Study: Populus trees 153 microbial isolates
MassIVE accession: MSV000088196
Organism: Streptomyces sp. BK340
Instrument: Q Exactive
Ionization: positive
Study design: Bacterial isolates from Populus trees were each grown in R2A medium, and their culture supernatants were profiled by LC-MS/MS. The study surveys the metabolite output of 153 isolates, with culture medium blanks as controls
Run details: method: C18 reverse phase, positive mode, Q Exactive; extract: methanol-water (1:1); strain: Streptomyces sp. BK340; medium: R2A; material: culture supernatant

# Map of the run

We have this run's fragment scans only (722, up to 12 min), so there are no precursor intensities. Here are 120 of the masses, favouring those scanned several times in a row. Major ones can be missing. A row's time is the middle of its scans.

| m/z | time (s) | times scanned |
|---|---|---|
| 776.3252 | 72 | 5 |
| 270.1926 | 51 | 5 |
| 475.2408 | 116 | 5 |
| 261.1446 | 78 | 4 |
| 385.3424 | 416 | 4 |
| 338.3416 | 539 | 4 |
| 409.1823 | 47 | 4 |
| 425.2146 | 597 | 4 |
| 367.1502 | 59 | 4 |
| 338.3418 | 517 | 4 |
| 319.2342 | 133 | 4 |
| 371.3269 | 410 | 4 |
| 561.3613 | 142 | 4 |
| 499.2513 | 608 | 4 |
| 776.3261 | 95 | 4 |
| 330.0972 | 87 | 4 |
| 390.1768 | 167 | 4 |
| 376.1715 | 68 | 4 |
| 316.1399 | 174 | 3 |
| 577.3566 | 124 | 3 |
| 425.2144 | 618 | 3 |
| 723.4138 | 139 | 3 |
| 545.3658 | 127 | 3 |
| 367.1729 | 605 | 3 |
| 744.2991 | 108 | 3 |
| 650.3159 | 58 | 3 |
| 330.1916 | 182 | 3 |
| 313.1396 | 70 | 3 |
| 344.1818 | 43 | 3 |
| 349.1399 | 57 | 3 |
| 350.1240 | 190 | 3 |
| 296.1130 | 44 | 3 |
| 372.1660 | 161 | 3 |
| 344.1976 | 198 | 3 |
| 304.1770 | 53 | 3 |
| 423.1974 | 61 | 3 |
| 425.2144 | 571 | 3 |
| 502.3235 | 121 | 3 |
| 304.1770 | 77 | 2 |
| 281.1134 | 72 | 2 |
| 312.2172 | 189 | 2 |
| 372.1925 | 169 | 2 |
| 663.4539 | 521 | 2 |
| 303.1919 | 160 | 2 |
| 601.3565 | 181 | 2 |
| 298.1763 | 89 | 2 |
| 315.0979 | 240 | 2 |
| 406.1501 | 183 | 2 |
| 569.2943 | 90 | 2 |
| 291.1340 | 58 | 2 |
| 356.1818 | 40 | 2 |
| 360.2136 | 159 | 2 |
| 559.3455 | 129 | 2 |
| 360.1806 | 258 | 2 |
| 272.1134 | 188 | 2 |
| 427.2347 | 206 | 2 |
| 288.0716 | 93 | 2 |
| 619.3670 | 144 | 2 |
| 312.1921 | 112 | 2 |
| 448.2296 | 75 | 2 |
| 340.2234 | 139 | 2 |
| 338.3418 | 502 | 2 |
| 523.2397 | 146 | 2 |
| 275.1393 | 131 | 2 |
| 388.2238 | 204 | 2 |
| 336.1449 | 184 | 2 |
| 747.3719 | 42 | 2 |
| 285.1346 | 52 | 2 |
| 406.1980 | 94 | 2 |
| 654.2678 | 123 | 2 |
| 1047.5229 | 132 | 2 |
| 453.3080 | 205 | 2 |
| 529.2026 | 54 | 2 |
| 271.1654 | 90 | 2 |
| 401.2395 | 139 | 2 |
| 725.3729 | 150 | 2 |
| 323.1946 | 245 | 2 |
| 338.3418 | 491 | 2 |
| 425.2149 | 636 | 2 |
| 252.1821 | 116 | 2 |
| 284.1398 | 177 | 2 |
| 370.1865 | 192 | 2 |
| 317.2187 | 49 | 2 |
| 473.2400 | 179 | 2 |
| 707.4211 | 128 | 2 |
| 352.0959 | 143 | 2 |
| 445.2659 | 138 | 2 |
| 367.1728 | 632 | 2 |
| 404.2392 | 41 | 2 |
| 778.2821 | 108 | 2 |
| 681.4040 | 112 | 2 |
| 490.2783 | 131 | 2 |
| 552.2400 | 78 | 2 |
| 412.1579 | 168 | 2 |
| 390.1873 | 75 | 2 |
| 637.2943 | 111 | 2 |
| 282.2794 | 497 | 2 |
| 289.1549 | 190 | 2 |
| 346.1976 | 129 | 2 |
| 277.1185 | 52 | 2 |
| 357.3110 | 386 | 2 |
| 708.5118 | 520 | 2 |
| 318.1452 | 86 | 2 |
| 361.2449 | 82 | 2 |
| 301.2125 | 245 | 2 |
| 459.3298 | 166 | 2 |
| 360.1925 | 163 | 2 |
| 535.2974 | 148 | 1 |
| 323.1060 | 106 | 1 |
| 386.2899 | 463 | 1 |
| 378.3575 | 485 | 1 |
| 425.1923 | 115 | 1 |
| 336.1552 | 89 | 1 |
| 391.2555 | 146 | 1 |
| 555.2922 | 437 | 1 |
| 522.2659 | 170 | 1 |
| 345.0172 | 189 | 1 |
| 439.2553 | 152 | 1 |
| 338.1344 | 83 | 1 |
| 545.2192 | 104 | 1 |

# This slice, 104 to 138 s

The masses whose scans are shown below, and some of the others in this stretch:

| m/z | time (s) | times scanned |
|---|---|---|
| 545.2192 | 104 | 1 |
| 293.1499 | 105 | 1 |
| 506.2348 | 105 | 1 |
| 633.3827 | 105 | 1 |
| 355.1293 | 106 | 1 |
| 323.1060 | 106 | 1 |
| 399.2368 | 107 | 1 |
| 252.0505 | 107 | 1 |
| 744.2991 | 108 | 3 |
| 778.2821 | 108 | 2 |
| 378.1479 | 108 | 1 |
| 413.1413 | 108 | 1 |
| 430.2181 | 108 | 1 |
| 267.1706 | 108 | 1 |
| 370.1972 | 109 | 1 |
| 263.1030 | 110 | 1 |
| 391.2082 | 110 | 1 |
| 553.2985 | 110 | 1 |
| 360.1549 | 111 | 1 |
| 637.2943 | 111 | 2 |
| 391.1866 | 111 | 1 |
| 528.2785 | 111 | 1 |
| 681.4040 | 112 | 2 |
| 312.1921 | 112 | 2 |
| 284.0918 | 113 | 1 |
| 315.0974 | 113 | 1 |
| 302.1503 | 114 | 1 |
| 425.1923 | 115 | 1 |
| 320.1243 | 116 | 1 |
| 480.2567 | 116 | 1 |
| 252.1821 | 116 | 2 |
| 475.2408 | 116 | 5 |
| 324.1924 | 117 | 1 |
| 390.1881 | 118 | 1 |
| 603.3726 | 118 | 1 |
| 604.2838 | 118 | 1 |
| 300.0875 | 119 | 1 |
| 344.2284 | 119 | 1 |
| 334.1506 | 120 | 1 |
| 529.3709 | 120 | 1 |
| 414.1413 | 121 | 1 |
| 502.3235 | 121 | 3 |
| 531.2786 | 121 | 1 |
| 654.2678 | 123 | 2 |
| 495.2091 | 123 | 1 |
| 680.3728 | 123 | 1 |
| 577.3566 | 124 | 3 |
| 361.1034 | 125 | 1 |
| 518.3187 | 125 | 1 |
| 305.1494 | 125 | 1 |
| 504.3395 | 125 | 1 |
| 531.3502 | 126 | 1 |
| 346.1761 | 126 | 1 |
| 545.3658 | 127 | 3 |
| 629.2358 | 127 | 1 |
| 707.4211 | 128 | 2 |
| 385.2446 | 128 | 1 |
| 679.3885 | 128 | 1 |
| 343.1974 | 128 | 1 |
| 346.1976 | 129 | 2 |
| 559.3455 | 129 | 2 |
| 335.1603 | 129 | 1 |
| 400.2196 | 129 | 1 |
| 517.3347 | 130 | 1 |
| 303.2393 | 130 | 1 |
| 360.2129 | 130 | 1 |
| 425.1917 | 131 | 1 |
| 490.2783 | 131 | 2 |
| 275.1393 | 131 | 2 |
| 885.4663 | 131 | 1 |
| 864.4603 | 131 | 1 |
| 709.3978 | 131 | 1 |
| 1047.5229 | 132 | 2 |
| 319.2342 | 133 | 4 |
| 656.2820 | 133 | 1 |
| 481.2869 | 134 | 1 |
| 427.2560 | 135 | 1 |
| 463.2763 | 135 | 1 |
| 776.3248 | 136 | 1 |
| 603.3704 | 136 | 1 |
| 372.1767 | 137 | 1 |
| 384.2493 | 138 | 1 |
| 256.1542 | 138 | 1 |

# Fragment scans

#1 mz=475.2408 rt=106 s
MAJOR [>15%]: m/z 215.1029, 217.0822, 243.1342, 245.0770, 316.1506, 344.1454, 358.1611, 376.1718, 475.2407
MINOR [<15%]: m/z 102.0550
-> C20H35N4O9+; most likely C20H34N4O9 as [M+H]+. No structure assigned. Likely class: Polypeptides.
Peak assignments: 102.0550 C4H8NO2+; 215.1029 C9H15N2O4+; 217.0822 C8H13N2O5+; 243.1342 C11H19N2O4+; 245.0770 C9H13N2O6+; 316.1506 C13H22N3O6+ loss of C7H13NO3; 344.1454 C14H22N3O7+ loss of C6H13NO2; 358.1611 C15H24N3O7+ loss of C5H11NO2; 376.1718 C15H26N3O8+ loss of C5H9NO; 475.2407 precursor

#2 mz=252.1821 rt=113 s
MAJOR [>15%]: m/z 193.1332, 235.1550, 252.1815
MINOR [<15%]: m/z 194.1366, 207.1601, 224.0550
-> The ion is C12H22N5O+.
Peak assignments: 193.1332 C11H17N2O+ loss of CH5N3; 235.1550 C12H19N4O+ loss of NH3; 252.1815 precursor

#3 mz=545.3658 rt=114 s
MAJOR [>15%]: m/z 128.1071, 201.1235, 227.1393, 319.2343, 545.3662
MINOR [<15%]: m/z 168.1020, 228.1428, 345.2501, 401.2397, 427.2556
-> Level 3: related to the [M+H]+ ion of deferoxamine, CC(=O)N(O)CCCCCNC(=O)CCC(=O)N(O)CCCCCNC(=O)CCC(=O)N(O)CCCCCN, with -O (-15.9949 Da). So [M+H]+ of C25H48N6O7. The link is tentative.
Peak assignments: 128.1071 C7H14NO+; 168.1020 C9H14NO2+; 227.1393 C11H19N2O3+; 319.2343 C14H31N4O4+; 345.2501 C16H33N4O4+; 401.2397 C18H33N4O6+ loss of C7H16N2O; 427.2556 C20H35N4O6+ loss of C5H14N2O; 545.3662 precursor

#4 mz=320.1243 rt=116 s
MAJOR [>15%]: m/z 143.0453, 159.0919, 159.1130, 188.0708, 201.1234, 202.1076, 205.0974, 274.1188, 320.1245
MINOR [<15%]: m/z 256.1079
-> Tentatively NC(CC(=O)NC(Cc1c[nH]c2ccccc12)C(=O)O)C(=O)O or a related isomer (C15H17N3O5, [M+H]+). Likely class: Carboxylic acids and derivatives.
Peak assignments: 143.0453 C5H7N2O3+ loss of C10H11NO2; 159.0919 C10H11N2+ loss of C5H7NO5; 188.0708 C11H10NO2+ loss of C4H8N2O3; 205.0974 C11H13N2O2+ loss of C4H5NO3; 256.1079 C14H14N3O2+ loss of CH2O2 + H2O; 274.1188 C14H16N3O3+ loss of CH2O2; 320.1245 precursor
Structure candidates for C15H17N3O5 [M+H]+, most likely first: NC(CC(=O)NC(Cc1c[nH]c2ccccc12)C(=O)O)C(=O)O: 40%; aspartyltryptophan, NC(CC(=O)O)C(=O)NC(Cc1c[nH]c2ccccc12)C(=O)O: 21%; something else: 39%

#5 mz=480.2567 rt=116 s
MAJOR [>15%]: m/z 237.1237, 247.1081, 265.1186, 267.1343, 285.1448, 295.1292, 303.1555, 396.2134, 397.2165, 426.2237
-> Not annotated.

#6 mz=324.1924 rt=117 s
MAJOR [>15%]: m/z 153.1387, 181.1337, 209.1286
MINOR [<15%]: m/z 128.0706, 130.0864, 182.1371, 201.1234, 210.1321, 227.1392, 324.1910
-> C16H26N3O4+; most likely C16H25N3O4 as [M+H]+. No structure assigned. Likely class: Carboxylic acids and derivatives.
Peak assignments: 128.0706 C6H10NO2+ loss of C10H16N2O2; 130.0864 C6H12NO2+ loss of C10H14N2O2; 153.1387 C9H17N2+ loss of C7H9NO4; 181.1337 C10H17N2O+ loss of C6H9NO3; 209.1286 C11H17N2O2+ loss of C5H9NO2; 227.1392 C11H19N2O3+ loss of C5H7NO; 324.1910 precursor

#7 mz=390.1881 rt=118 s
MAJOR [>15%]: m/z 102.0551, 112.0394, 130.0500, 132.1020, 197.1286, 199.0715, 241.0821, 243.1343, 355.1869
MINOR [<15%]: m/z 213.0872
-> C16H28N3O8+; most likely C16H27N3O8 as [M+H]+. No structure assigned.
Peak assignments: 102.0551 C4H8NO2+; 112.0394 C5H6NO2+; 130.0500 C5H8NO3+; 132.1020 C6H14NO2+; 197.1286 C10H17N2O2+ loss of C6H11NO6; 199.0715 C8H11N2O4+ loss of C8H17NO4; 213.0872 C9H13N2O4+ loss of C7H15NO4; 241.0821 C10H13N2O5+ loss of C6H15NO3; 243.1343 C11H19N2O4+ loss of C5H9NO4

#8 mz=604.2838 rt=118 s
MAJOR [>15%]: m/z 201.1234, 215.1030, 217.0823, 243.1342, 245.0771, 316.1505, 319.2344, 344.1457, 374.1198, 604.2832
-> C25H42N5O12+; most likely C25H41N5O12 as [M+H]+. No structure assigned. Likely class: Carboxylic acids and derivatives.
Peak assignments: 215.1030 C9H15N2O4+; 217.0823 C8H13N2O5+; 243.1342 C11H19N2O4+; 245.0771 C9H13N2O6+; 316.1505 C13H22N3O6+; 319.2344 C14H31N4O4+; 344.1457 C14H22N3O7+; 374.1198 C14H20N3O9+; 604.2832 precursor

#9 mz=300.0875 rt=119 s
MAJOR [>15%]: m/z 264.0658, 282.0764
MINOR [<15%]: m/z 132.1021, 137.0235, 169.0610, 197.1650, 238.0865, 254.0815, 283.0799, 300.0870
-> Tentative composition C16H14NO5+.
Peak assignments: 238.0865 C15H12NO2+ loss of CH2O3; 254.0815 C15H12NO3+ loss of CH2O2; 264.0658 C16H10NO3+ loss of 2 H2O; 282.0764 C16H12NO4+ loss of H2O; 300.0870 precursor

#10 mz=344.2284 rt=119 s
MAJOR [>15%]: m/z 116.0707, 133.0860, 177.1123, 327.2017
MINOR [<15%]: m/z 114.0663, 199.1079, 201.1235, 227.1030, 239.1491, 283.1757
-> Likely heptaethylene glycol, OCCOCCOCCOCCOCCOCCOCCO (C14H30O8, [M+NH4]+). Likely class: Organooxygen compounds.
Peak assignments: 133.0860 C6H13O3+ (*CCOCCOCCO); 177.1123 C8H17O4+ (*CCOCCOCCOCCO); 239.1491 C10H23O6+ (*OCCOCCOCCOCCOCCO); 283.1757 C12H27O7+ (*OCCOCCOCCOCCOCCOCCO); 327.2017 C14H31O8+ loss of NH3
Structure candidates for C14H30O8 [M+NH4]+, most likely first: heptaethylene glycol, OCCOCCOCCOCCOCCOCCOCCO: 79%; something else: 21%

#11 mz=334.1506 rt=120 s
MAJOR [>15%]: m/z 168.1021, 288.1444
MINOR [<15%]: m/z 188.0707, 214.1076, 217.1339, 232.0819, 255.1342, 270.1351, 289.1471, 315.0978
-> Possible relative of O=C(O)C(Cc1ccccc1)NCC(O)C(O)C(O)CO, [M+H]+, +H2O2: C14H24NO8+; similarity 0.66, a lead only. Formula candidates: C14H24NO8+, score 0.80; C15H28NO3S2+, score 0.16. The first would be C14H23NO8 as [M+H]+. Assuming C14H24NO8+: fragment formulas: 288.1444 C13H22NO6+, 232.0819 C9H14NO6+, 214.1076 C10H16NO4+, 168.1021 C9H14NO2+. Neutral losses: CH2O2 to 288.1444.

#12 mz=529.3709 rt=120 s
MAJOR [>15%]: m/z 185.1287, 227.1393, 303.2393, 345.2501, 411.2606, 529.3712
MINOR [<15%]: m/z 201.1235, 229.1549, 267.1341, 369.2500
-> C25H49N6O6+; most likely C25H48N6O6 as [M+H]+. No structure assigned.
Peak assignments: 185.1287 C9H17N2O2+; 227.1393 C11H19N2O3+; 229.1549 C11H21N2O3+; 267.1341 C13H19N2O4+; 303.2393 C14H31N4O3+; 345.2501 C16H33N4O4+ loss of C9H16N2O2; 369.2500 C18H33N4O4+ loss of C7H16N2O2; 411.2606 C20H35N4O5+ loss of C5H14N2O; 529.3712 precursor
Structure candidates for C25H48N6O6 [M+H]+, most likely first: CC(=O)NCCCCCNC(=O)CCC(=O)NCCCCCNC(=O)CCC(=O)N(O)CCCCCN (in silico): 5%; CC(=O)NCCCCCNC(=O)CCC(=O)N(O)CCCCCNC(=O)CCC(=O)NCCCCCN (in silico): 4%; CC(=O)NCCCCCNC(=O)CCC(=O)NCCCCCNC(=O)CCC(=O)NCCCCCNO: 3%; something else: 88%

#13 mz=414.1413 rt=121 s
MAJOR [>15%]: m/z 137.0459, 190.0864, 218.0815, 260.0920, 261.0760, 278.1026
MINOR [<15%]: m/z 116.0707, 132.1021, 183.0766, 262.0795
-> Reads as metal adduct ion.

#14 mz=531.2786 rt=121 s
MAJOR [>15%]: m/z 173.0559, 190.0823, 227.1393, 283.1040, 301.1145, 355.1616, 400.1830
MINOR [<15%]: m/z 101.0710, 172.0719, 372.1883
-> C22H39N6O9+; most likely C22H38N6O9 as [M+H]+. No structure assigned.
Peak assignments: 101.0710 C4H9N2O+; 172.0719 C6H10N3O3+; 173.0559 C6H9N2O4+; 190.0823 C6H12N3O4+; 227.1393 C11H19N2O3+; 283.1040 C11H15N4O5+; 301.1145 C11H17N4O6+; 355.1616 C15H23N4O6+ loss of C7H16N2O3; 372.1883 C15H26N5O6+ loss of C7H13NO3; 400.1830 C16H26N5O7+ loss of C6H13NO2

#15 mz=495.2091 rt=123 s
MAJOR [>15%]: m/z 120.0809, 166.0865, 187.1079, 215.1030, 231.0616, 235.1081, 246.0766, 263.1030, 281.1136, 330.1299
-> C22H31N4O9+; most likely C22H30N4O9 as [M+H]+. No structure assigned. Likely class: Polypeptides.
Peak assignments: 120.0809 C8H10N+; 166.0865 C9H12NO2+; 187.1079 C8H15N2O3+; 215.1030 C9H15N2O4+; 231.0616 C8H11N2O6+; 235.1081 C12H15N2O3+; 246.0766 C13H12NO4+; 263.1030 C13H15N2O4+; 281.1136 C13H17N2O5+; 330.1299 C13H20N3O7+ loss of C9H11NO2
Structure candidates for C22H30N4O9 [M+H]+, most likely first: CC(C)C(N)C(=O)NC(CC(=O)O)C(=O)NC(CC(=O)O)C(=O)NC(Cc1ccccc1)C(=O)O (in silico): 16%; something else: 84%

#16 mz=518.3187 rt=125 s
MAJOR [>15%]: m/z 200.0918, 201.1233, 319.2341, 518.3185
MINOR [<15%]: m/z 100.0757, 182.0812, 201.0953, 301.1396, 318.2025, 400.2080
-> C23H44N5O8+; most likely C23H43N5O8 as [M+H]+. No structure assigned.
Peak assignments: 100.0757 C5H10NO+; 182.0812 C9H12NO3+; 200.0918 C9H14NO4+; 301.1396 C13H21N2O6+; 318.2025 C14H28N3O5+; 319.2341 C14H31N4O4+ loss of C9H13NO4; 400.2080 C18H30N3O7+ loss of C5H14N2O; 518.3185 precursor
Structure candidates for C23H43N5O8 [M+H]+, most likely first: NCCCCCN(O)C(=O)CCC(=O)NCCCCCN(O)C(=O)CCC(=O)NCCCCC(=O)O (in silico): 9%; CC(C)C(NC(=O)CCC(=O)N(O)CCCCCNC(=O)CCC(=O)N(O)CCCCCN)C(=O)O (in silico): 8%; something else: 83%

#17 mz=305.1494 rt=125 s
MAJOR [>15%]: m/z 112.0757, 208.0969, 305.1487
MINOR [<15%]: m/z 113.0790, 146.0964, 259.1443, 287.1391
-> C16H21N2O4+; most likely C16H20N2O4 as [M+H]+. No structure assigned. Likely class: Carboxylic acids and derivatives.
Peak assignments: 112.0757 C6H10NO+ loss of C10H11NO3; 208.0969 C11H14NO3+ loss of C5H7NO; 259.1443 C15H19N2O2+ loss of CH2O2; 287.1391 C16H19N2O3+ loss of H2O; 305.1487 precursor
Structure candidates for C16H20N2O4 [M+H]+, most likely first: CC(=O)N1CCCC1C(=O)NC(Cc1ccccc1)C(=O)O: 23%; CC(=O)NC(Cc1ccccc1)C(=O)N1CCCC1C(=O)O: 4%; something else: 73%

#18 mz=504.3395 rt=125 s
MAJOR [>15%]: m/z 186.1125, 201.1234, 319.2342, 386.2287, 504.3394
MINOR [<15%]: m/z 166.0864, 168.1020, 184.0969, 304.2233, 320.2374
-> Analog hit: deferoxamine | CC(=O)N(O)CCCCCNC(=O)CCC(=O)N(O)CCCCCNC(=O)CCC(=O)N(O)CCCCCN | [M+H]+ | delta -57.0215 | -C2H3NO. So [M+H]+ of C23H45N5O7. The scaffold is a hypothesis.
Peak assignments: 166.0864 C9H12NO2+; 168.1020 C9H14NO2+; 184.0969 C9H14NO3+; 186.1125 C9H16NO3+; 304.2233 C14H30N3O4+; 319.2342 C14H31N4O4+ loss of C9H15NO3; 386.2287 C18H32N3O6+ loss of C5H14N2O; 504.3394 precursor

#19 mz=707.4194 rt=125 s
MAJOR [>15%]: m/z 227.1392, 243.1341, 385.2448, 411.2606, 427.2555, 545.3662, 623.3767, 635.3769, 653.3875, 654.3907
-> Neutral losses: 3 H2O to 653.3875, C6H10O5 to 545.3662.

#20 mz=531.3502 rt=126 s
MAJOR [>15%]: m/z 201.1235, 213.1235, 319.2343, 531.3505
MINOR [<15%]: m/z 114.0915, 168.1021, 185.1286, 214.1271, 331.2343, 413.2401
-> Level 3: related to the [M+H]+ ion of C4 hydroxyl acyl DFO-B, CCC(O)CC(=O)N(O)CCCCCNC(=O)CCC(=O)N(O)CCCCCNC(=O)CCC(=O)N(O)CCCCCN, with -C4H8O2 (-88.0524 Da). Likely C24H46N6O7, observed as [M+H]+. The link is tentative.
Peak assignments: 213.1235 C10H17N2O3+; 319.2343 C14H31N4O4+; 331.2343 C15H31N4O4+; 413.2401 C19H33N4O6+ loss of C5H14N2O; 531.3505 precursor

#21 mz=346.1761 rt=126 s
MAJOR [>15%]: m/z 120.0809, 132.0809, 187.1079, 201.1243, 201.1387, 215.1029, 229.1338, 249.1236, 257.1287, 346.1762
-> Tentative composition C18H24N3O4+. This ion alone may not settle the call.
Peak assignments: 120.0809 C8H10N+; 132.0809 C9H10N+; 187.1079 C8H15N2O3+ loss of C10H9NO; 201.1387 C13H17N2+ loss of C5H7NO4; 215.1029 C9H15N2O4+ loss of C9H9N; 229.1338 C14H17N2O+ loss of C4H7NO3; 249.1236 C13H17N2O3+ loss of C5H7NO; 257.1287 C15H17N2O2+ loss of C3H7NO2; 346.1762 precursor

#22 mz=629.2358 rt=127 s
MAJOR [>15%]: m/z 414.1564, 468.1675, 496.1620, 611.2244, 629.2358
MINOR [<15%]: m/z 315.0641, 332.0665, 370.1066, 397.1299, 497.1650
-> Neutral losses: H2O to 611.2244.

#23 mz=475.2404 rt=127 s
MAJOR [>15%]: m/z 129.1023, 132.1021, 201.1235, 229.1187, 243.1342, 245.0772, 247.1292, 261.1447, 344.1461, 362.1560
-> C20H35N4O9+; most likely C20H34N4O9 as [M+H]+. No structure assigned. Likely class: Polypeptides.
Peak assignments: 129.1023 C6H13N2O+; 132.1021 C6H14NO2+; 229.1187 C10H17N2O4+; 243.1342 C11H19N2O4+; 245.0772 C9H13N2O6+; 247.1292 C10H19N2O5+; 261.1447 C11H21N2O5+; 344.1461 C14H22N3O7+ loss of C6H13NO2; 362.1560 C14H24N3O8+ loss of C6H11NO

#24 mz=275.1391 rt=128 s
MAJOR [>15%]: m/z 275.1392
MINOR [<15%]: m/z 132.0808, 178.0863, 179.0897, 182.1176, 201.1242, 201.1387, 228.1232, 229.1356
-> C15H19N2O3+; most likely C15H18N2O3 as [M+H]+. No structure assigned.
Peak assignments: 132.0808 C9H10N+ loss of C6H9NO3; 178.0863 C10H12NO2+ loss of C5H7NO; 182.1176 C10H16NO2+ loss of C5H3NO; 201.1387 C13H17N2+ loss of C2H2O3; 275.1392 precursor
Structure candidates for C15H18N2O3 [M+H]+, most likely first: O=C(O)C1Cc2ccccc2CN1C(=O)C1CCCN1: 16%; O=C(O)C1c2ccccc2CCN1C(=O)C1CCCN1: 5%; O=C(O)C1CCCN1C(=O)C1Cc2ccccc2CN1: 3%; something else: 76%

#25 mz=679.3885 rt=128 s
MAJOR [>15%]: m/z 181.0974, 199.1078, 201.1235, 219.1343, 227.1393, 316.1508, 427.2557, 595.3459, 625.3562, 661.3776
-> Neutral losses: H2O to 661.3776, 3 H2O to 625.3562.

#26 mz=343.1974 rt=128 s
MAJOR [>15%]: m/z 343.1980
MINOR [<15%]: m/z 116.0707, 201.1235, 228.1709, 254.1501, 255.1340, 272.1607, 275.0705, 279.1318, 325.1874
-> Tentative composition C15H27N4O5+.
Peak assignments: 116.0707 C5H10NO2+; 228.1709 C11H22N3O2+ loss of C4H5NO3; 254.1501 C12H20N3O3+ loss of C3H7NO2; 255.1340 C12H19N2O4+ loss of C3H8N2O; 272.1607 C12H22N3O4+ loss of C3H5NO; 325.1874 C15H25N4O4+ loss of H2O; 343.1980 precursor

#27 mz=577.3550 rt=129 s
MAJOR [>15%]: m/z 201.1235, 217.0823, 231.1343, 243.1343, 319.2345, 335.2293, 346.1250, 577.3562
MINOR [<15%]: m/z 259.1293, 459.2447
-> Tentatively CC(=O)N(O)CCCCCNC(=O)CCC(=O)N(O)CCCCCNC(=O)CCC(=O)NCCCCCN(O)O or a related isomer (C25H48N6O9, [M+H]+). Likely class: Fatty Acyls.
Peak assignments: 217.0823 C8H13N2O5+; 231.1343 C10H19N2O4+; 243.1343 C11H19N2O4+; 259.1293 C11H19N2O5+; 319.2345 C14H31N4O4+; 335.2293 C14H31N4O5+; 346.1250 C13H20N3O8+; 459.2447 C20H35N4O8+ loss of C5H14N2O; 577.3562 precursor
Structure candidates for C25H48N6O9 [M+H]+, most likely first: CC(=O)N(O)CCCCCNC(=O)CCC(=O)N(O)CCCCCNC(=O)CCC(=O)N(O)CCCC(O)CN (in silico): 7%; CC(=O)N(O)CCCCCNC(=O)CCC(=O)N(O)CCCCCNC(=O)CCC(=O)NCCCCCN(O)O: 7%; CC(=O)N(O)CCCCCNC(=O)CCC(=O)N(O)CCCCCNC(=O)C(O)CC(=O)N(O)CCCCCN (in silico): 3%; something else: 83%

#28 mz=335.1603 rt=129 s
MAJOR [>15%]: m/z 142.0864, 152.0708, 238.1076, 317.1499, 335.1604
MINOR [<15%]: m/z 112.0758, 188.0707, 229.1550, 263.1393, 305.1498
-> C17H23N2O5+; most likely C17H22N2O5 as [M+H]+. No structure assigned. Likely class: Carboxylic acids and derivatives.
Peak assignments: 112.0758 C6H10NO+; 142.0864 C7H12NO2+ loss of C10H11NO3; 152.0708 C8H10NO2+ loss of C9H13NO3; 188.0707 C11H10NO2+ loss of C6H13NO3; 238.1076 C12H16NO4+ loss of C5H7NO; 263.1393 C14H19N2O3+ loss of C3H4O2; 305.1498 C16H21N2O4+ loss of CH2O; 317.1499 C17H21N2O4+ loss of H2O; 335.1604 precursor

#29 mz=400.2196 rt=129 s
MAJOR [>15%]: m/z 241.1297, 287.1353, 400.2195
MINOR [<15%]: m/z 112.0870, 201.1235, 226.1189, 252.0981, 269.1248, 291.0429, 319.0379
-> Tentative composition C17H30N5O6+. This ion alone may not settle the call.
Peak assignments: 112.0870 C5H10N3+; 226.1189 C10H16N3O3+ loss of C7H14N2O3; 241.1297 C10H17N4O3+ loss of C7H13NO3; 252.0981 C11H14N3O4+ loss of C6H16N2O2; 269.1248 C11H17N4O4+ loss of C6H13NO2; 287.1353 C11H19N4O5+ loss of C6H11NO; 400.2195 precursor

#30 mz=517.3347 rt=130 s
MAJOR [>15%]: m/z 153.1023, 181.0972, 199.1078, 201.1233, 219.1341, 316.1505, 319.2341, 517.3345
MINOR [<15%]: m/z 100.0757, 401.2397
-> The ion is C23H45N6O7+.
Peak assignments: 100.0757 C5H10NO+; 153.1023 C8H13N2O+; 181.0972 C9H13N2O2+; 199.1078 C9H15N2O3+; 219.1341 C9H19N2O4+; 316.1505 C13H22N3O6+; 319.2341 C14H31N4O4+ loss of C9H14N2O3; 401.2397 C18H33N4O6+ loss of C5H12N2O; 517.3345 precursor

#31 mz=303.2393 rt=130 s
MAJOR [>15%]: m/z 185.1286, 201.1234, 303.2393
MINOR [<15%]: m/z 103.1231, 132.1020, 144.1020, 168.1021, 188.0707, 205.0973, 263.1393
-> C14H31N4O3+; most likely C14H30N4O3 as [M+H]+. No structure assigned. This scan alone may not settle the call.
Peak assignments: 103.1231 C5H15N2+; 132.1020 C6H14NO2+ loss of C8H17N3O; 144.1020 C7H14NO2+ loss of C7H17N3O; 185.1286 C9H17N2O2+ loss of C5H14N2O; 303.2393 precursor
Structure candidates for C14H30N4O3 [M+H]+, most likely first: NCCCCCNC(=O)CCC(=O)N(O)CCCCCN (in silico): 17%; something else: 83%

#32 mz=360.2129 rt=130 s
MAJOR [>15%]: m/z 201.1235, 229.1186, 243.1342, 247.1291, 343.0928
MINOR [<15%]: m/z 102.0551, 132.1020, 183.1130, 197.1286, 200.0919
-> C16H30N3O6+; most likely C16H29N3O6 as [M+H]+. No structure assigned.
Peak assignments: 102.0551 C4H8NO2+; 132.1020 C6H14NO2+; 183.1130 C9H15N2O2+ loss of C7H15NO4; 197.1286 C10H17N2O2+ loss of C6H13NO4; 200.0919 C9H14NO4+ loss of C7H16N2O2; 229.1186 C10H17N2O4+ loss of C6H13NO2; 243.1342 C11H19N2O4+ loss of C5H11NO2; 247.1291 C10H19N2O5+ loss of C6H11NO

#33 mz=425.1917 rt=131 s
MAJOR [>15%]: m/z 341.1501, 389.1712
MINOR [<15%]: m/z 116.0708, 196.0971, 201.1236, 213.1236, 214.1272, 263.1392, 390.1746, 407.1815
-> C20H29N2O8+; most likely C20H28N2O8 as [M+H]+. No structure assigned. Likely class: Carboxylic acids and derivatives.
Peak assignments: 116.0708 C5H10NO2+; 196.0971 C10H14NO3+; 213.1236 C10H17N2O3+; 263.1392 C14H19N2O3+ loss of C6H10O5; 341.1501 C19H21N2O4+; 389.1712 C20H25N2O6+ loss of 2 H2O; 407.1815 C20H27N2O7+ loss of H2O
Structure candidates for C20H28N2O8 [M+H]+, most likely first: O=C(O)C(Cc1ccccc1)NC(=O)C1CCCN1CC(=O)C(O)C(O)C(O)CO (in silico): 7%; O=C(O)C(Cc1ccccc1)NC(=O)C1CCCN1CC1(O)OC(CO)C(O)C1O (in silico): 6%; something else: 87%

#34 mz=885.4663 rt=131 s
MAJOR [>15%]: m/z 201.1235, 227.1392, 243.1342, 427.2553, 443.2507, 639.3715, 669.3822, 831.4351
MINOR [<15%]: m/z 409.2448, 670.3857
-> C37H69N6O18+; most likely C37H68N6O18 as [M+H]+. No structure assigned.
Peak assignments: 227.1392 C11H19N2O3+; 243.1342 C11H19N2O4+; 639.3715 C29H55N2O13+; 669.3822 C30H57N2O14+; 831.4351 C37H63N6O15+ loss of 3 H2O
Structure candidates for C37H68N6O18 [M+H]+, most likely first: CC(=O)N(O)CCCCCNC(=O)CCC(=O)N(O)CCCCCNC(=O)CCC(=O)N(O)CCCCCNCC1(O)OC(CO)C(OC2OC(CO)C(O)C(O)C2O)C1O (in silico): 10%; CC(=O)N(O)CCCCCNC(=O)CCC(=O)N(O)CCCCCNC(=O)CCC(=O)N(O)CCCCCNCC1(O)OC(CO)C(O)C1OC1OC(CO)C(O)C(O)C1O (in silico): 3%; something else: 87%

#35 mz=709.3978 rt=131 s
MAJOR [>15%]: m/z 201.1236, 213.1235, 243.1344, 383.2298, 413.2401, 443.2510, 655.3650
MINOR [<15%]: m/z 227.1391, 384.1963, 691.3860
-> Neutral losses: H2O to 691.3860, 3 H2O to 655.3650.

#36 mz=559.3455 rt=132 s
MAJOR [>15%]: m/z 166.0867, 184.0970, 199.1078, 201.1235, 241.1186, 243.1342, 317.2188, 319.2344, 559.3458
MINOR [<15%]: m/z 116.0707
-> C25H47N6O8+; most likely C25H46N6O8 as [M+H]+. No structure assigned. Likely class: Fatty Acyls.
Peak assignments: 116.0707 C5H10NO2+; 166.0867 C9H12NO2+; 184.0970 C9H14NO3+; 199.1078 C9H15N2O3+; 241.1186 C11H17N2O4+; 243.1342 C11H19N2O4+; 317.2188 C14H29N4O4+; 319.2344 C14H31N4O4+; 559.3458 precursor
Structure candidates for C25H46N6O8 [M+H]+, most likely first: CC(=O)N(O)CCCCCNC(=O)CCC(=O)N(O)CCCCCNC(=O)CCC(=O)N(O)CCCC=CN (in silico): 6%; CC(=O)N(O)CCCCCNC(=O)CCC(=O)N(O)CCCCCNC(=O)CCC(=O)NCCCCNC=O: 4%; something else: 90%

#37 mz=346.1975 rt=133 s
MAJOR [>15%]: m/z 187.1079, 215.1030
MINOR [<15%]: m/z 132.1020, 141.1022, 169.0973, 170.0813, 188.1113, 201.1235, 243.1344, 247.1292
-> C15H28N3O6+; most likely C15H27N3O6 as [M+H]+. No structure assigned. Likely class: Polypeptides.
Peak assignments: 132.1020 C6H14NO2+; 187.1079 C8H15N2O3+ loss of C7H13NO3; 215.1030 C9H15N2O4+ loss of C6H13NO2; 243.1344 C11H19N2O4+ loss of C4H9NO2
Structure candidates for C15H27N3O6 [M+H]+, most likely first: Asp-Val-Ile, CCC(C)C(NC(=O)C(NC(=O)C(N)CC(=O)O)C(C)C)C(=O)O: 4%; Asp-Val-Leu, CC(C)CC(NC(=O)C(NC(=O)C(N)CC(=O)O)C(C)C)C(=O)O: 4%; Val-Asp-Ile, CCC(C)C(NC(=O)C(CC(=O)O)NC(=O)C(N)C(C)C)C(=O)O: 4%; something else: 88%

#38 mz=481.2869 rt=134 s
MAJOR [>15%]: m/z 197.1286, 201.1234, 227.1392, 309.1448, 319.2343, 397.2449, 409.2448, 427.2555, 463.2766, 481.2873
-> Formula candidates: C20H41N4O9+, score 0.47. Neutral losses: H2O to 463.2766, 3 H2O to 427.2555, C6H10O5 to 319.2343.

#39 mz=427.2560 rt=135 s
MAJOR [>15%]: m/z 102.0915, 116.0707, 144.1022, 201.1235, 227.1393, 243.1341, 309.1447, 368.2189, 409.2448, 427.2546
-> C20H35N4O6+; most likely C20H34N4O6 as [M+H]+. No structure assigned. This scan alone may not settle the call.
Peak assignments: 102.0915 C5H12NO+; 116.0707 C5H10NO2+; 144.1022 C7H14NO2+; 227.1393 C11H19N2O3+; 243.1341 C11H19N2O4+ loss of C9H16N2O2; 309.1447 C15H21N2O5+ loss of C5H14N2O; 368.2189 C18H30N3O5+ loss of C2H5NO; 409.2448 C20H33N4O5+ loss of H2O; 427.2546 precursor

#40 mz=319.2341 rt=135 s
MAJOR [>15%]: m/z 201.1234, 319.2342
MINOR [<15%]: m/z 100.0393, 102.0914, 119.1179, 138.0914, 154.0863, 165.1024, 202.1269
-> C14H31N4O4+; most likely C14H30N4O4 as [M+H]+. No structure assigned.
Peak assignments: 100.0393 C4H6NO2+; 102.0914 C5H12NO+; 119.1179 C5H15N2O+; 154.0863 C8H12NO2+; 165.1024 C9H13N2O+; 319.2342 precursor
Structure candidates for C14H30N4O4 [M+H]+, most likely first: NCCCCCN(O)C(=O)CCC(=O)NCCCCCNO (in silico): 15%; NCCCCCN(O)C(=O)CCC(=O)N(O)CCCCCN (in silico): 6%; something else: 79%

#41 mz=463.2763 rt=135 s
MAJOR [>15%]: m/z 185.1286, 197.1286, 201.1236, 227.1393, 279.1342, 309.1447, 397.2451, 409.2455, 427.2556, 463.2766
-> C20H39N4O8+; most likely C20H38N4O8 as [M+H]+. No structure assigned. This scan alone may not settle the call.
Peak assignments: 185.1286 C9H17N2O2+; 197.1286 C10H17N2O2+; 227.1393 C11H19N2O3+; 397.2451 C19H33N4O5+; 409.2455 C20H33N4O5+ loss of 3 H2O; 427.2556 C20H35N4O6+ loss of 2 H2O; 463.2766 precursor

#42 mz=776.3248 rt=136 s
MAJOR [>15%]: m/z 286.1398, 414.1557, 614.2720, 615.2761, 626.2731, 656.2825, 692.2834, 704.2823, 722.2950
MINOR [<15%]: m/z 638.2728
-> Neutral losses: 3 H2O to 722.2950, C6H10O5 to 614.2720.

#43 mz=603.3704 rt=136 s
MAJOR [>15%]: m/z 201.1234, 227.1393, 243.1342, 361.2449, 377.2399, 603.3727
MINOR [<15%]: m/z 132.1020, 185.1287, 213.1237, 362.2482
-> Likely CC(=O)NCCCCCN(O)C(=O)CCC(=O)NCCCCCN(O)C(=O)CCC(=O)NCCCCCN(O)C(C)=O or a close isomer (C27H50N6O9, [M+H]+). Likely class: Fatty Acyls.
Peak assignments: 132.1020 C6H14NO2+; 185.1287 C9H17N2O2+; 213.1237 C10H17N2O3+; 227.1393 C11H19N2O3+; 243.1342 C11H19N2O4+; 361.2449 C16H33N4O5+; 377.2399 C16H33N4O6+; 603.3727 precursor
Structure candidates for C27H50N6O9 [M+H]+, most likely first: CC(=O)NCCCCCN(O)C(=O)CCC(=O)NCCCCCN(O)C(=O)CCC(=O)NCCCCCN(O)C(C)=O: 43%; something else: 57%

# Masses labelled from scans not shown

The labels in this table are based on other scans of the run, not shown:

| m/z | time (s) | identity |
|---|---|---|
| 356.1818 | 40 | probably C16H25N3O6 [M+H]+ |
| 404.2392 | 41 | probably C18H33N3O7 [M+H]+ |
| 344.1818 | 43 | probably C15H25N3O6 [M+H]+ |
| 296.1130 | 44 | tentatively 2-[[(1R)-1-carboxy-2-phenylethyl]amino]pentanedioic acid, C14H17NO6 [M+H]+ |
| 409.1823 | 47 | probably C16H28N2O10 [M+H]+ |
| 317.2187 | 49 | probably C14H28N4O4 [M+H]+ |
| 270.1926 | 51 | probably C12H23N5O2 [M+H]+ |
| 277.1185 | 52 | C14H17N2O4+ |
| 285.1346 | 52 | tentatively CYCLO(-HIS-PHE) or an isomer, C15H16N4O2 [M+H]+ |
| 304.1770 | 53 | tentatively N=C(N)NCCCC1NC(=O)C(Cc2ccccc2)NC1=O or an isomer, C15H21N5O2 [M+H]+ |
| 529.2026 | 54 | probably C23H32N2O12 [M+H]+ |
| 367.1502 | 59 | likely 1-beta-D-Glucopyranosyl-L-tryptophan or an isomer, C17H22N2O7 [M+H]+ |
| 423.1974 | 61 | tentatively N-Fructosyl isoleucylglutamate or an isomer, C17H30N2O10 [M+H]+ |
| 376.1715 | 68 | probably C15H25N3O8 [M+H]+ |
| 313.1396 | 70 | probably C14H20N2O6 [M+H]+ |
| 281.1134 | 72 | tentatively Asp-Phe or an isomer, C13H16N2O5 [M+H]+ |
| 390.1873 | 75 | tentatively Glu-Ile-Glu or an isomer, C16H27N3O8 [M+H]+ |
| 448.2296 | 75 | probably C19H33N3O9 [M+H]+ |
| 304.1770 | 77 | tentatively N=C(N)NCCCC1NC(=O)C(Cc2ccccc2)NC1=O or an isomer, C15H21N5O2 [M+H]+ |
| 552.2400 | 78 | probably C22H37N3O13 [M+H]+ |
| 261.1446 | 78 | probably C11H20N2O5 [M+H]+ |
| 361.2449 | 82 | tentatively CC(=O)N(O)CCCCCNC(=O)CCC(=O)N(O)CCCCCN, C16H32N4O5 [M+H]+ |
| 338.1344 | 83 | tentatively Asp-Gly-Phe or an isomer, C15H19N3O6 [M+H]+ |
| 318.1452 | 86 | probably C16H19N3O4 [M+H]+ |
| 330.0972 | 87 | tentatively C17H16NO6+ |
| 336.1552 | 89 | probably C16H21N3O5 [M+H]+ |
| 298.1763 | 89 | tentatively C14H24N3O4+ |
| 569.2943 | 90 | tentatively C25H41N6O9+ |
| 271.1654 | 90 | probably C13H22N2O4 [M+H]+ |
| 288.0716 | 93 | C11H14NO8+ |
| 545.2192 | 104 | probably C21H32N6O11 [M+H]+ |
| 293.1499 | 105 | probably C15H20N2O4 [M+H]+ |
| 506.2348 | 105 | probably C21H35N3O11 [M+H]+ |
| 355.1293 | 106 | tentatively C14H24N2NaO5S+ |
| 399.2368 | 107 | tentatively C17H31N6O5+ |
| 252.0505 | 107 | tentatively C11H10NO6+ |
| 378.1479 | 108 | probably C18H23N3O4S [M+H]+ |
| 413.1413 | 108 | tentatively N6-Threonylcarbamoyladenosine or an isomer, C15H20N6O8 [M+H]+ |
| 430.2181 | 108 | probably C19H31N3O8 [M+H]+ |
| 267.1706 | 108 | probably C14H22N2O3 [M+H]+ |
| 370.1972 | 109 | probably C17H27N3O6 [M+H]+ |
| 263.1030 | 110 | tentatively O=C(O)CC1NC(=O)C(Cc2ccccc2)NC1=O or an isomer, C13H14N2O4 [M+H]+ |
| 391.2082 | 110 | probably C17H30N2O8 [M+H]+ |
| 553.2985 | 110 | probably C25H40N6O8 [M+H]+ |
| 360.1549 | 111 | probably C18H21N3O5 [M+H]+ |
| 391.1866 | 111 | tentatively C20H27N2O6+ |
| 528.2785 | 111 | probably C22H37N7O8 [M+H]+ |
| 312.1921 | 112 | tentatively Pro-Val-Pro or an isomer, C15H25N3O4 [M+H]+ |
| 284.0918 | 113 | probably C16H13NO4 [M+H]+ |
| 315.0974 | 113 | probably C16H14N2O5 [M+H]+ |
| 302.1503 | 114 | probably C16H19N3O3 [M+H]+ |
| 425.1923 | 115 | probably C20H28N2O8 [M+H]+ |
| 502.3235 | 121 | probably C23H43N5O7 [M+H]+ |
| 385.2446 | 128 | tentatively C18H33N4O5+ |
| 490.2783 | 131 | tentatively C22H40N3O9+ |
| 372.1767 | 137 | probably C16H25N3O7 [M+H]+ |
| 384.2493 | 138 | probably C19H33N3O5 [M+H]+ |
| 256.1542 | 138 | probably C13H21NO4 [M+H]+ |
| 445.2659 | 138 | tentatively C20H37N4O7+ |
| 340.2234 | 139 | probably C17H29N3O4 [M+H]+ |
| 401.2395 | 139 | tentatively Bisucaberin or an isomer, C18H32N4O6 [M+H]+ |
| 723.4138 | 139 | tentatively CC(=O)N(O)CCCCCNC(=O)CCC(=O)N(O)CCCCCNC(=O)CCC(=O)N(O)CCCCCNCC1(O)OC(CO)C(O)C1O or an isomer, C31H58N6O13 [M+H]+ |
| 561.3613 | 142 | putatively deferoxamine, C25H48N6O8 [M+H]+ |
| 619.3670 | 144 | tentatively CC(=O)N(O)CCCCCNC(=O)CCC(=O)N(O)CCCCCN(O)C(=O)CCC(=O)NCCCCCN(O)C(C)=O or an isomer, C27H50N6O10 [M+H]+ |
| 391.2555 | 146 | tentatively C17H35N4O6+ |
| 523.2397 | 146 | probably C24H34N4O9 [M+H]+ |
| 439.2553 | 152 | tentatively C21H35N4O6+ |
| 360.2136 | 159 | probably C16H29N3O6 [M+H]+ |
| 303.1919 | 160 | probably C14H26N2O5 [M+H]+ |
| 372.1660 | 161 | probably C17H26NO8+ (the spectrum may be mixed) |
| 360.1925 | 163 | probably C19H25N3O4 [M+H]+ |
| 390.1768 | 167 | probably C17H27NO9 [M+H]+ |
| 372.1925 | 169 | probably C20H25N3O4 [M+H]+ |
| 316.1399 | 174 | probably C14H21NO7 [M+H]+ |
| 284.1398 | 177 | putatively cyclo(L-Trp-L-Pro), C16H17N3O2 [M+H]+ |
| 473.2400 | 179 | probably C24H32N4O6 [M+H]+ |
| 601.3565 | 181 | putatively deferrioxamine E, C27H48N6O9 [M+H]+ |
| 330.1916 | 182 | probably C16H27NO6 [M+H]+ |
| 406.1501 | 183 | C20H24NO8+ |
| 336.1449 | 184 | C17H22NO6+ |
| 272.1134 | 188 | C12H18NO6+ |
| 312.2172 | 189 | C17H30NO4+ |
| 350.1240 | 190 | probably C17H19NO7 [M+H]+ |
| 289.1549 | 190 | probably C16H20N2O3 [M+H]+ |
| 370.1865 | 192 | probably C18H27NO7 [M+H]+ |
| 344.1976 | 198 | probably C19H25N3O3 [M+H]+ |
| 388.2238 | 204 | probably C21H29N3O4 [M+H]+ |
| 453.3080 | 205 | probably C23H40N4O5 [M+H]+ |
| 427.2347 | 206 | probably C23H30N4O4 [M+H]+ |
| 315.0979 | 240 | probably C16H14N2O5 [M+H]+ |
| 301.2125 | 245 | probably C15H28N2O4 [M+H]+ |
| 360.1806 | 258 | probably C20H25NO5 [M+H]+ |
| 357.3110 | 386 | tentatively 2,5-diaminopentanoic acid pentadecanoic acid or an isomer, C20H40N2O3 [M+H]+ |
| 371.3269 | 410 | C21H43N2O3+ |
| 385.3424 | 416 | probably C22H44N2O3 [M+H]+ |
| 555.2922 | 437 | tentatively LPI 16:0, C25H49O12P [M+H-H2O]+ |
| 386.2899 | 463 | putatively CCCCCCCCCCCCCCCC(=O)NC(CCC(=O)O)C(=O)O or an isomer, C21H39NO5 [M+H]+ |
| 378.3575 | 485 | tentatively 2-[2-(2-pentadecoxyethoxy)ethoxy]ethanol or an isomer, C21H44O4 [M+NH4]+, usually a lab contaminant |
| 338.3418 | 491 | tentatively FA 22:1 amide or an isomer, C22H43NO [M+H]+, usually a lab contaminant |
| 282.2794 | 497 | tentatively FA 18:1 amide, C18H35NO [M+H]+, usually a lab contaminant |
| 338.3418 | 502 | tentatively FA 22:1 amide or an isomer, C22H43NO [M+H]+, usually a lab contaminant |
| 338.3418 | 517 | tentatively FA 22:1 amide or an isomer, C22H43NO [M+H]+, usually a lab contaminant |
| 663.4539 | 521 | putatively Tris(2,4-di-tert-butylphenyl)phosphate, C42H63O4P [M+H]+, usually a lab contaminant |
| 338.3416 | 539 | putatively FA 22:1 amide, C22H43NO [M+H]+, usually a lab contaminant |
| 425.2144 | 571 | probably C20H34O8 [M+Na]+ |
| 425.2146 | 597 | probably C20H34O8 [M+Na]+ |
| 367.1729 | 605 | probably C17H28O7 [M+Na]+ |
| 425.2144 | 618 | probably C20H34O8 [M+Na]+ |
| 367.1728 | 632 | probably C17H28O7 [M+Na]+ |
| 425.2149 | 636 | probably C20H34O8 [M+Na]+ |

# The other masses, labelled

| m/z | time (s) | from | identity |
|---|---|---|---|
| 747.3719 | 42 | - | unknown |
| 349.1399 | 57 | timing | probably [M+H-H2O]+ of the molecule that gives 367.1502 (likely 1-beta-D-Glucopyranosyl-L-tryptophan or an isomer) |
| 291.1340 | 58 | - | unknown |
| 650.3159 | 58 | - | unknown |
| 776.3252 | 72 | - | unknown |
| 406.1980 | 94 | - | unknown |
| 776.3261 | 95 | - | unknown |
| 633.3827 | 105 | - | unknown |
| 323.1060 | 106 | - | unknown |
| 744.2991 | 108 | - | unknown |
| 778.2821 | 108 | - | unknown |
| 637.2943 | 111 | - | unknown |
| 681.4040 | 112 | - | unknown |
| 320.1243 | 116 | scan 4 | tentatively NC(CC(=O)NC(Cc1c[nH]c2ccccc12)C(=O)O)C(=O)O or an isomer, C15H17N3O5 [M+H]+ |
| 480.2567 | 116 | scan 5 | unknown |
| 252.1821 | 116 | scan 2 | C12H22N5O+ |
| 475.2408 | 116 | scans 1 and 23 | probably C20H34N4O9 [M+H]+ |
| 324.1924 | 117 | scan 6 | probably C16H25N3O4 [M+H]+ |
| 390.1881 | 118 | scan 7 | probably C16H27N3O8 [M+H]+ |
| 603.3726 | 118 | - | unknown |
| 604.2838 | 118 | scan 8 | probably C25H41N5O12 [M+H]+ |
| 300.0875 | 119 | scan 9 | tentatively C16H14NO5+ |
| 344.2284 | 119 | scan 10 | likely heptaethylene glycol, C14H30O8 [M+NH4]+, usually a lab contaminant |
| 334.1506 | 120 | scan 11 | unknown |
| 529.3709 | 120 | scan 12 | probably C25H48N6O6 [M+H]+ |
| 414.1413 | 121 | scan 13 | probably a metal adduct ion |
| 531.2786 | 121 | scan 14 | probably C22H38N6O9 [M+H]+ |
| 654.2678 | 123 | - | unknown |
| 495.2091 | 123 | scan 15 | probably C22H30N4O9 [M+H]+ |
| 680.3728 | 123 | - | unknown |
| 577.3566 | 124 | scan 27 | tentatively CC(=O)N(O)CCCCCNC(=O)CCC(=O)N(O)CCCCCNC(=O)CCC(=O)NCCCCCN(O)O or an isomer, C25H48N6O9 [M+H]+ |
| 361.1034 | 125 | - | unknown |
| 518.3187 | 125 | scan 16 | probably C23H43N5O8 [M+H]+ |
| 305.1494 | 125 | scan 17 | probably C16H20N2O4 [M+H]+ |
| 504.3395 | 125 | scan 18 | probably C23H45N5O7 [M+H]+ |
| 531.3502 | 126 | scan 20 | probably C24H46N6O7 [M+H]+ |
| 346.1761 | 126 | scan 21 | tentatively C18H24N3O4+ |
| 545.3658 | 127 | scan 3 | probably C25H48N6O7 [M+H]+ |
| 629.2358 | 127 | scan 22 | unknown |
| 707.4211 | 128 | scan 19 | unknown |
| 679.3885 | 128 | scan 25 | unknown |
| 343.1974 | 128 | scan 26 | tentatively C15H27N4O5+ |
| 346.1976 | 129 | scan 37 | probably C15H27N3O6 [M+H]+ |
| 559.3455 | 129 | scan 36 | probably C25H46N6O8 [M+H]+ |
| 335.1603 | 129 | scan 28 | probably C17H22N2O5 [M+H]+ |
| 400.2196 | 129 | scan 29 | tentatively C17H30N5O6+ |
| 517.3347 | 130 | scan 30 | C23H45N6O7+ |
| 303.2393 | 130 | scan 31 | probably C14H30N4O3 [M+H]+ |
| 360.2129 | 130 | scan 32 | probably C16H29N3O6 [M+H]+ |
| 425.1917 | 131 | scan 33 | probably C20H28N2O8 [M+H]+ |
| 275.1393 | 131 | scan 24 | probably C15H18N2O3 [M+H]+ |
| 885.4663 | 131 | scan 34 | probably C37H68N6O18 [M+H]+ |
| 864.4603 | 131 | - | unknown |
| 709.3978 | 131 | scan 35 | unknown |
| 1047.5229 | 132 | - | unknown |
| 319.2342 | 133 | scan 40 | probably C14H30N4O4 [M+H]+ |
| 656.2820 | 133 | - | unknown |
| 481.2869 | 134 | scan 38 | unknown |
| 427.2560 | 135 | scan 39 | probably C20H34N4O6 [M+H]+ |
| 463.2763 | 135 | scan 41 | probably C20H38N4O8 [M+H]+ |
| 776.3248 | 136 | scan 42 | unknown |
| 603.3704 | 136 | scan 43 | likely CC(=O)NCCCCCN(O)C(=O)CCC(=O)NCCCCCN(O)C(=O)CCC(=O)NCCCCCN(O)C(C)=O or an isomer, C27H50N6O9 [M+H]+ |
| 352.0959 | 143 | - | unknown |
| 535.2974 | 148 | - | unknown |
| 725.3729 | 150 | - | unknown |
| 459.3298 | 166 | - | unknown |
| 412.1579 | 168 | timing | probably [M+Na]+ of the molecule that gives 390.1768 (C17H27NO9) |
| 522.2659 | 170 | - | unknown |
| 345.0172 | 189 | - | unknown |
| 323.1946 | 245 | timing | probably [M+Na]+ of the molecule that gives 301.2125 (C15H28N2O4) |
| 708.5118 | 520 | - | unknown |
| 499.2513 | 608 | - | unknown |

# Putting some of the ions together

- At 59 s, 2 masses probably come from one molecule, likely 1-beta-D-Glucopyranosyl-L-tryptophan or an isomer (C17H22N2O7): 367.1502 [M+H]+ and 349.1399 [M+H-H2O]+.
- At 167 s, 2 masses probably come from one molecule, C17H27NO9: 390.1768 [M+H]+ and 412.1579 [M+Na]+.
- At 245 s, 2 masses probably come from one molecule, C15H28N2O4: 301.2125 [M+H]+ and 323.1946 [M+Na]+.